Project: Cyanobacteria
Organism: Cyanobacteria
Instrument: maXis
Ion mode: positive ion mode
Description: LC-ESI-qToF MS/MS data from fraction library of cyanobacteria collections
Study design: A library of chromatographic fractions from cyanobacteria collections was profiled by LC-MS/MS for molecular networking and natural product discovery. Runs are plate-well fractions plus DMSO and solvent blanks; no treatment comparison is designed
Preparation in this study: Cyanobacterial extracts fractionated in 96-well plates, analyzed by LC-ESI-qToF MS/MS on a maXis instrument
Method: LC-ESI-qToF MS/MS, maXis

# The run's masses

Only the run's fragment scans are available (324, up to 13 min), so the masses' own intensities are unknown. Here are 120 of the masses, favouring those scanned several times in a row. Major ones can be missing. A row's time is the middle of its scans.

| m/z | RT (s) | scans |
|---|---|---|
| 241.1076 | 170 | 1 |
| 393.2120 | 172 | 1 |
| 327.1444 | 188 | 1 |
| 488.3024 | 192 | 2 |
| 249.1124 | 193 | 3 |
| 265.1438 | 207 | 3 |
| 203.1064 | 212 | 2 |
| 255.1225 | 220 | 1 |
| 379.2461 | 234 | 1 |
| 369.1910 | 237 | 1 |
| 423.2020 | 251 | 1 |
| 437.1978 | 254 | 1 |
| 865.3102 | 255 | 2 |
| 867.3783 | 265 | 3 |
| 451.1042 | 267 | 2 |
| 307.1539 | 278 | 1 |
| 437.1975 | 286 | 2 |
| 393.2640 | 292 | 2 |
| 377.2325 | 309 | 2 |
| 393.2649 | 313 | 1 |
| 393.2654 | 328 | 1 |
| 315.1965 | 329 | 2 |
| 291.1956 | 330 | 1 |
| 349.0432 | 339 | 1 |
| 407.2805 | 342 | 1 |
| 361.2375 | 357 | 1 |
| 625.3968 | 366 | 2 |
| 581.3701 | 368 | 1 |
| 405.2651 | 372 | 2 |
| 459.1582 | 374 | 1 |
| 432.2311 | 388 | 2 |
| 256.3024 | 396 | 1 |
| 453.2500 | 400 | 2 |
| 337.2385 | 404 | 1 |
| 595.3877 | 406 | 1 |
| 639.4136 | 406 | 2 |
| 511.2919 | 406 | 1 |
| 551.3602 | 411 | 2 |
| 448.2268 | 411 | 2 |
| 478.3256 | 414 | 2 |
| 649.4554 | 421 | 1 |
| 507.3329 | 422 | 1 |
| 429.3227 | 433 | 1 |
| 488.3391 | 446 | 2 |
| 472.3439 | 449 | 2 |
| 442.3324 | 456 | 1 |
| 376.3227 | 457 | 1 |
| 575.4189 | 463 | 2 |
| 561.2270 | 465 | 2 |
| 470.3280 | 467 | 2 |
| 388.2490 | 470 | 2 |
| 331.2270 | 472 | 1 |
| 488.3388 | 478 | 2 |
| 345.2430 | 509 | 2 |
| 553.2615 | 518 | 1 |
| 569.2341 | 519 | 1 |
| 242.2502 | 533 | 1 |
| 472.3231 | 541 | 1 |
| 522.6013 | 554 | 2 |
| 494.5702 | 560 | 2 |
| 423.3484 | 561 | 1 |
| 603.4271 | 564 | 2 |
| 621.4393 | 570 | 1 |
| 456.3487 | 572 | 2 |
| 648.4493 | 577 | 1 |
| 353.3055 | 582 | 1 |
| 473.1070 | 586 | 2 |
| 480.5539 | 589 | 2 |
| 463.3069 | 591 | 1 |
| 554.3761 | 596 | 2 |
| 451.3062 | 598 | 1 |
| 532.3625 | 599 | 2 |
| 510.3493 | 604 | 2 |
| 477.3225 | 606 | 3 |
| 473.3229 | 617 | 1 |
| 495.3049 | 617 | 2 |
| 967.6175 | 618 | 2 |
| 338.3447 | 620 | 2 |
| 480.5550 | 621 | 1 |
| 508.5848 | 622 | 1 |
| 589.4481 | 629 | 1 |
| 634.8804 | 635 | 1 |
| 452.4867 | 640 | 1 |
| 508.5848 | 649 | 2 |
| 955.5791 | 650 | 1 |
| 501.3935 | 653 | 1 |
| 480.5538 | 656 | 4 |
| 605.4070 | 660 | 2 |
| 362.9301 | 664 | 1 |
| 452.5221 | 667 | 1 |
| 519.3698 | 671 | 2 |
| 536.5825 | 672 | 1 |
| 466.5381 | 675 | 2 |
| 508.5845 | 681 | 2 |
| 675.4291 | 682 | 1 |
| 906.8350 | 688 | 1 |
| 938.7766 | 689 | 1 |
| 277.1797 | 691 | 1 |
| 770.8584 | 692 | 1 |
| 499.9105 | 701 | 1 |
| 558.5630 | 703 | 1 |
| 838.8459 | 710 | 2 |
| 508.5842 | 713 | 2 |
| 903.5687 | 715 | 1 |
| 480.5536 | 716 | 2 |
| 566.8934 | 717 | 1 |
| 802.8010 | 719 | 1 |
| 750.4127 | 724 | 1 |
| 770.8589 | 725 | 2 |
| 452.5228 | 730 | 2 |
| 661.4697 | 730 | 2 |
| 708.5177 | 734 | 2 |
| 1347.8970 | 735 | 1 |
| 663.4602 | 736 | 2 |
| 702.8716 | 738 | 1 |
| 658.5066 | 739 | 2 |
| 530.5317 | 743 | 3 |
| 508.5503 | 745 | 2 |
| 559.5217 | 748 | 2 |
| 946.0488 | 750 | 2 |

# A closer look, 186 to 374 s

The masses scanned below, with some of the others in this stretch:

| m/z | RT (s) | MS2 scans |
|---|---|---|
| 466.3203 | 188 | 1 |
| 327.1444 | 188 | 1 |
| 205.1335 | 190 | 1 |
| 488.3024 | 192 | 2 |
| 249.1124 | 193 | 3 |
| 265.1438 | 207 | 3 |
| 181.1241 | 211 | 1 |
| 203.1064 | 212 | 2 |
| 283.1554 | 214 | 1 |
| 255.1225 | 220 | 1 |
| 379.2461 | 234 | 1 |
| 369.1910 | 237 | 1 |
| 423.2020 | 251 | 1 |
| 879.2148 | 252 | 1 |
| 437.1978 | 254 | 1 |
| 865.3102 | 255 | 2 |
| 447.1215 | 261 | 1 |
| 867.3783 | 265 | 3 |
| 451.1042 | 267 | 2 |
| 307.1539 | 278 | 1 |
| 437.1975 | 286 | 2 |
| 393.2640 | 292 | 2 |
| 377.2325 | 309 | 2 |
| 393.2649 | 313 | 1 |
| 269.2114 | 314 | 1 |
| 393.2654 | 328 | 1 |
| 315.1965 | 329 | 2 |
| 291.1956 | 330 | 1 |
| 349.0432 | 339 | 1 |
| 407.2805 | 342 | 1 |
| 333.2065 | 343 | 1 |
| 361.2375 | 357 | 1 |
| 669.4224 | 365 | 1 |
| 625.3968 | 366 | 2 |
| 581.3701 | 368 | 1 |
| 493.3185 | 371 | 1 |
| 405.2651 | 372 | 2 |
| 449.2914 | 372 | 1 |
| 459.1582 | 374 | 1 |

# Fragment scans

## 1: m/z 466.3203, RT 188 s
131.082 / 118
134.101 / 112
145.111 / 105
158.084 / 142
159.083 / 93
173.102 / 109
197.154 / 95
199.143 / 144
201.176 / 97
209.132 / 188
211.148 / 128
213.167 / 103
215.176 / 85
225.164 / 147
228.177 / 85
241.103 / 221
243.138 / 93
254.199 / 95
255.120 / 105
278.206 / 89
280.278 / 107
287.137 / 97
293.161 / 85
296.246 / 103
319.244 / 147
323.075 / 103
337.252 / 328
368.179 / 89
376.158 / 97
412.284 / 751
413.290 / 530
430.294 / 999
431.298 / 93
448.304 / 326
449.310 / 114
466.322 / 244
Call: [M+H]+ of C26H43NO6: glycocholic acid, CC(CCC(=O)NCC(=O)O)C1CCC2C3C(O)CC4CC(O)CCC4(C)C3CC(O)C12C, or an isomer much like it. Estimated probability 0.93. Likely class: Steroids and steroid derivatives.
Structure candidates for C26H43NO6 [M+H]+, most likely first:
glycocholic acid, CC(CCC(=O)NCC(=O)O)C1CCC2C3C(O)CC4CC(O)CCC4(C)C3CC(O)C12C 0.44
CC(CCC(=O)NCC(=O)O)C1CCC2C3(O)CCC4CC(O)CCC4(C)C3CC(O)C12C 0.06
CC(CCC(=O)O)C1CCC2C3C(O)CC4CC(O)CC(C(=O)CN)C4(C)C3CC(O)C12C 0.03
something else 0.47

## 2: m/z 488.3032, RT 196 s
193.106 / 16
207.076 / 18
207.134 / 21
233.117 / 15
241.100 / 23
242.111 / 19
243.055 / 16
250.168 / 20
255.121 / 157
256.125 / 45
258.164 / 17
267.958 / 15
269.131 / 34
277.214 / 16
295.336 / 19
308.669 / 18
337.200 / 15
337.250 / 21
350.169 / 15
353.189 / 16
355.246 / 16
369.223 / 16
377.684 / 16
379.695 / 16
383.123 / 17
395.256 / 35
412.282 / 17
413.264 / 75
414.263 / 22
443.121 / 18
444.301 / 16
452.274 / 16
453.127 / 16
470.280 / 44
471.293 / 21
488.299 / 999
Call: Comes out with scan 1, and the two masses fit one molecule, C26H43NO6, as [M+H]+ there and [M+Na]+ here. The ion is then C26H43NNaO6+.

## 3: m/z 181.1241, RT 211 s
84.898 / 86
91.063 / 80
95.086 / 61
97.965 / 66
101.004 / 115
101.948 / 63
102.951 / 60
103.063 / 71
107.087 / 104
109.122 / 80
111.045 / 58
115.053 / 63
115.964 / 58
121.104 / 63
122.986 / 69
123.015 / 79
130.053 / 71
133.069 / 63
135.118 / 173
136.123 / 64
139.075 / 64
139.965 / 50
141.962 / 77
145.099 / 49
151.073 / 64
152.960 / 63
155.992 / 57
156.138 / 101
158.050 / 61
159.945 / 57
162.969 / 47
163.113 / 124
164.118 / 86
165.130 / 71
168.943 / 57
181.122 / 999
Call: Tentatively Dihydroactinidiolide, CC1(C)CCCC2(C)OC(=O)C=C12 (C11H16O2, [M+H]+).

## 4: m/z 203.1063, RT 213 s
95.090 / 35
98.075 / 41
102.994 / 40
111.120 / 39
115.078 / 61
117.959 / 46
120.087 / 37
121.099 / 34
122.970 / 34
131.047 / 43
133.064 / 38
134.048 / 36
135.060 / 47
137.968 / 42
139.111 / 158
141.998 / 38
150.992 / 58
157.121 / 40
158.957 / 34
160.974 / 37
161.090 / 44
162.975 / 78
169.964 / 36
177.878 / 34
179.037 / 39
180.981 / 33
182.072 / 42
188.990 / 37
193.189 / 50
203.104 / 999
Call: Appears at about the same time as scan 3, and together they fit one molecule, C11H16O2, as [M+H]+ there and [M+Na]+ here. That would make the ion C11H16NaO2+.

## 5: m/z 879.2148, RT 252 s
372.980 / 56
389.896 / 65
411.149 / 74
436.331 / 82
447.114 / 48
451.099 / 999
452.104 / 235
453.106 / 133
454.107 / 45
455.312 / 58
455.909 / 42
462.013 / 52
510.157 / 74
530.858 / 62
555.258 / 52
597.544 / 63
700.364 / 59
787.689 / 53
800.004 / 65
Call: Likely formula C22H20O9 ([2M+Na]+, ion C44H40NaO18+). Estimated probability 0.82. Likely class: Carboxylic acids and derivatives. Another ion of the same compound would help confirm this.

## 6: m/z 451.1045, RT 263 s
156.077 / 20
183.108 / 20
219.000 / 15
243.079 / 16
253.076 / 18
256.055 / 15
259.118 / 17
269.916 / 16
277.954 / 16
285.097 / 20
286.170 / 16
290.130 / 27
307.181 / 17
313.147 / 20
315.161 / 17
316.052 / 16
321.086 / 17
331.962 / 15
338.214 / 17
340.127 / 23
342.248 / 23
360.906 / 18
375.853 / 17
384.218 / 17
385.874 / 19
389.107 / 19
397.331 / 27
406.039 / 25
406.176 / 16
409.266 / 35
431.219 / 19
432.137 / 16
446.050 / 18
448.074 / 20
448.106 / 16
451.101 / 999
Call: Best ion formula, uncertain: C22H20NaO9+. Another ion of the same compound would help confirm this.

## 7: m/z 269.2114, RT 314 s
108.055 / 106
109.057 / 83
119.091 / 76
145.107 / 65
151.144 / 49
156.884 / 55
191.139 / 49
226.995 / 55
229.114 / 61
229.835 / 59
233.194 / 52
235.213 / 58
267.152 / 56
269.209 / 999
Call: Best ion formula, uncertain: C16H29O3+. This scan alone may not settle the call.

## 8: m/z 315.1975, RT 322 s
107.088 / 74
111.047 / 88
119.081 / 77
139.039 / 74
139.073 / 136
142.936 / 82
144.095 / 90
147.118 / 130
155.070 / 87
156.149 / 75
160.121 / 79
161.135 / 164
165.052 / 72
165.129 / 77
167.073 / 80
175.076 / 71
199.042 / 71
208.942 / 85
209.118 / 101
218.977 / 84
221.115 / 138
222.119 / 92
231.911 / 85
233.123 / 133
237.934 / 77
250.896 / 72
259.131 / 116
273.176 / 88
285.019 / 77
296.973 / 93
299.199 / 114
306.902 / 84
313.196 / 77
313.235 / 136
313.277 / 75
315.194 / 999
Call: Best ion formula, uncertain: C20H27O3+. This scan alone may not settle the call.

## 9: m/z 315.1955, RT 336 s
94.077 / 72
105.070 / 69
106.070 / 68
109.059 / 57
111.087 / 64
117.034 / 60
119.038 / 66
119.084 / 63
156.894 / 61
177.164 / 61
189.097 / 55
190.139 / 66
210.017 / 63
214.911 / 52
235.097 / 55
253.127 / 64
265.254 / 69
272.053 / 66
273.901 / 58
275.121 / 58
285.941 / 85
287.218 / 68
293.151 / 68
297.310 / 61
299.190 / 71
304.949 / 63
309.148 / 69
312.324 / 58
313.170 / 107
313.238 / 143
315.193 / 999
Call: Best ion formula, uncertain: C20H27O3+. This scan alone may not settle the call.

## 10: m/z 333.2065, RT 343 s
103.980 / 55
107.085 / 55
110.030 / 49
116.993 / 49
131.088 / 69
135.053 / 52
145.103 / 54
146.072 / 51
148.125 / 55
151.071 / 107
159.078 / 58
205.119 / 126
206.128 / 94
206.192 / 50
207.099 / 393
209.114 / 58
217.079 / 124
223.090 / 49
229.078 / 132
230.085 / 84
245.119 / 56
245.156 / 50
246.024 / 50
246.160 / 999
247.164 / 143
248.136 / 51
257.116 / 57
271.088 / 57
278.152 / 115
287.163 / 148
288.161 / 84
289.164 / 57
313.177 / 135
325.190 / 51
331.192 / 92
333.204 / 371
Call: Best ion formula, uncertain: C18H30NaO4+. This scan alone may not settle the call. Estimated probability 0.63.

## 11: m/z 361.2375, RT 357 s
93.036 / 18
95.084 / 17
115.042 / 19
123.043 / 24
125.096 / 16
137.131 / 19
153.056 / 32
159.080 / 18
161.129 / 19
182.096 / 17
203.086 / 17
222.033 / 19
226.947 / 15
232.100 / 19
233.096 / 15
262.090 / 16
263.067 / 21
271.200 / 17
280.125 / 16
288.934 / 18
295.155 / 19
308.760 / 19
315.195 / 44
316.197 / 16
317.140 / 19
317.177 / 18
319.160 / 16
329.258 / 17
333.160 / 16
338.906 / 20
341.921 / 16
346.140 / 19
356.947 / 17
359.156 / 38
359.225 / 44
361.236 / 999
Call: Best ion formula, uncertain: C22H33O4+.

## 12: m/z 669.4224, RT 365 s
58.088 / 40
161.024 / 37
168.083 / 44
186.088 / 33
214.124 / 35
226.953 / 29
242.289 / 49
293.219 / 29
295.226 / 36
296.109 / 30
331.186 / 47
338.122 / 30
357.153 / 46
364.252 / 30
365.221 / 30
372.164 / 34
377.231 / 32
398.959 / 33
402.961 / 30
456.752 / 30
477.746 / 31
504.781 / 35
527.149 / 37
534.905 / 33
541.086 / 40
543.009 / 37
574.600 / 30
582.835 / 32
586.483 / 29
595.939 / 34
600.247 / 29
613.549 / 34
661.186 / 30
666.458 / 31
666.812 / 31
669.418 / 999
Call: Best ion formula, uncertain: C34H62NaO11+. Another ion of the same compound would help confirm this.

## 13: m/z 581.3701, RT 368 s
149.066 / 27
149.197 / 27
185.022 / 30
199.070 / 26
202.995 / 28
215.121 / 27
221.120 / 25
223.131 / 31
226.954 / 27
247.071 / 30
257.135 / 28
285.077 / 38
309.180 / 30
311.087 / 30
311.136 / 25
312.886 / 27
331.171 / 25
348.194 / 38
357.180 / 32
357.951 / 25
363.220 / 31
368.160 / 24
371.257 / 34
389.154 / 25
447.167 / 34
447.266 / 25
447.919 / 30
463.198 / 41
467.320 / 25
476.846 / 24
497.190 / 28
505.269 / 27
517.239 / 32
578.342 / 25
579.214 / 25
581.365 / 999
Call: The ion is C30H54NaO9+. Another ion of the same compound would help confirm this.

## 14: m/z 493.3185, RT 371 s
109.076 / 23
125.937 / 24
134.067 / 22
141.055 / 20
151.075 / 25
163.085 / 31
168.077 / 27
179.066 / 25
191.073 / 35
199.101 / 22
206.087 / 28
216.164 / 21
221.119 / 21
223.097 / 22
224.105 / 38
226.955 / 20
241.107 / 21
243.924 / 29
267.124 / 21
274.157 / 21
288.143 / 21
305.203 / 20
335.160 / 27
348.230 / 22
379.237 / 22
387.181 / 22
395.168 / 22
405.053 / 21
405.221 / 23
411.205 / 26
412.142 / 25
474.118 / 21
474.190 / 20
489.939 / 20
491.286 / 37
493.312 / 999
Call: Best ion formula, uncertain: C26H46NaO7+. Another ion of the same compound would help confirm this.

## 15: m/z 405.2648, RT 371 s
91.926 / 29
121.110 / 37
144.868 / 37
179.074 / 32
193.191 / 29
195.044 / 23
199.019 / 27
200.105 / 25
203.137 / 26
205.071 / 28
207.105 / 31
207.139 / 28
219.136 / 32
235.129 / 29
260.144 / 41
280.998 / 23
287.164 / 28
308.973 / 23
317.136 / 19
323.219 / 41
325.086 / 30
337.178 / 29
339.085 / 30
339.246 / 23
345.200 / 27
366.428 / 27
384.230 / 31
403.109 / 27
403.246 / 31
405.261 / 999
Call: Best ion formula, uncertain: C24H37O5+. This scan alone may not settle the call.

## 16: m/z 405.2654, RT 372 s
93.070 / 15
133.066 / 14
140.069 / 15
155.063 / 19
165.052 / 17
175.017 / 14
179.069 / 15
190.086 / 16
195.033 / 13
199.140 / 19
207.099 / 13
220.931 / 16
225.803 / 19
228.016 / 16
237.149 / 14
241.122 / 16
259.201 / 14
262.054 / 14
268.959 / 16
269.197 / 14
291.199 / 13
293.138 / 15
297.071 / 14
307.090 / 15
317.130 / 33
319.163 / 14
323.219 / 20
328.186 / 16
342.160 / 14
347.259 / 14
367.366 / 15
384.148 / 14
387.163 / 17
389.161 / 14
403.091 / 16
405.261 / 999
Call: Best ion formula, uncertain: C24H37O5+. This scan alone may not settle the call.

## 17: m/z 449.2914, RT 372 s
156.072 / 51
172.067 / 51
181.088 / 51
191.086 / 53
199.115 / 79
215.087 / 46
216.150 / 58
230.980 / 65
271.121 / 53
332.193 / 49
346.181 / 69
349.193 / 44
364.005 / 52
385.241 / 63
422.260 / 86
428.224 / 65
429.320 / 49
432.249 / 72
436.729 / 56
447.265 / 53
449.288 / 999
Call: Best ion formula, uncertain: C24H42NaO6+. Another ion of the same compound would help confirm this.

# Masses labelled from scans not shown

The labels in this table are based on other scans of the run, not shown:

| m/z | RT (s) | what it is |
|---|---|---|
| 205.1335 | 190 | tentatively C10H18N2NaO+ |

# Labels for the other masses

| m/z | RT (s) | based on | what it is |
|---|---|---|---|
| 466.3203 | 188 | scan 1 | glycocholic acid or an isomer, C26H43NO6 [M+H]+ |
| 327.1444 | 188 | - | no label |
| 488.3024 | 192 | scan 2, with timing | probably [M+Na]+ of the molecule that gives 466.3203 (glycocholic acid or an isomer) |
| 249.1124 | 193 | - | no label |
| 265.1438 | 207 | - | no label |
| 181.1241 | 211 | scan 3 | tentatively Dihydroactinidiolide, C11H16O2 [M+H]+ |
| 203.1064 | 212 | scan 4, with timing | probably [M+Na]+ of the molecule that gives 181.1241 (tentatively Dihydroactinidiolide) |
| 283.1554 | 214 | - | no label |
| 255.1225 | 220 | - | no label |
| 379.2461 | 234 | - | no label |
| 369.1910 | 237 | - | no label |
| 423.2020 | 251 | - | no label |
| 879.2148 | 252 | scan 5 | probably C22H20O9 [2M+Na]+ |
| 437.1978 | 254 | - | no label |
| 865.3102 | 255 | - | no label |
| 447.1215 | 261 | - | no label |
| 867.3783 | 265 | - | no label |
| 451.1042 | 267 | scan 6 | tentatively C22H20NaO9+ |
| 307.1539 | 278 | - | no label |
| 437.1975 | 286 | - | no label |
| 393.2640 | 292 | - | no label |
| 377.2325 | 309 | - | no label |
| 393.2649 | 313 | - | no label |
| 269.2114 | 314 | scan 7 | tentatively C16H29O3+ |
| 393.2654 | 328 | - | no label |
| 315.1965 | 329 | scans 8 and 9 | tentatively C20H27O3+ |
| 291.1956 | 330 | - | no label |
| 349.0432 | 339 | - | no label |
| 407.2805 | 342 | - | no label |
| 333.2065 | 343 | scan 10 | tentatively C18H30NaO4+ |
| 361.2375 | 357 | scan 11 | tentatively C22H33O4+ |
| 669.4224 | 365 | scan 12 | tentatively C34H62NaO11+ |
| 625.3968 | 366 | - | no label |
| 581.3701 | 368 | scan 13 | probably C30H54NaO9+ |
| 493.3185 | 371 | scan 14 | tentatively C26H46NaO7+ |
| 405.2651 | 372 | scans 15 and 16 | tentatively C24H37O5+ |
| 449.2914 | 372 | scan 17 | tentatively C24H42NaO6+ |
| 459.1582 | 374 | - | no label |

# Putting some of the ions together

- At 188 s, 2 masses probably come from one molecule, glycocholic acid or an isomer (C26H43NO6): 466.3203 [M+H]+ and 488.3024 [M+Na]+.
- At 211 s, 2 masses probably come from one molecule, tentatively Dihydroactinidiolide (C11H16O2): 181.1241 [M+H]+ and 203.1064 [M+Na]+.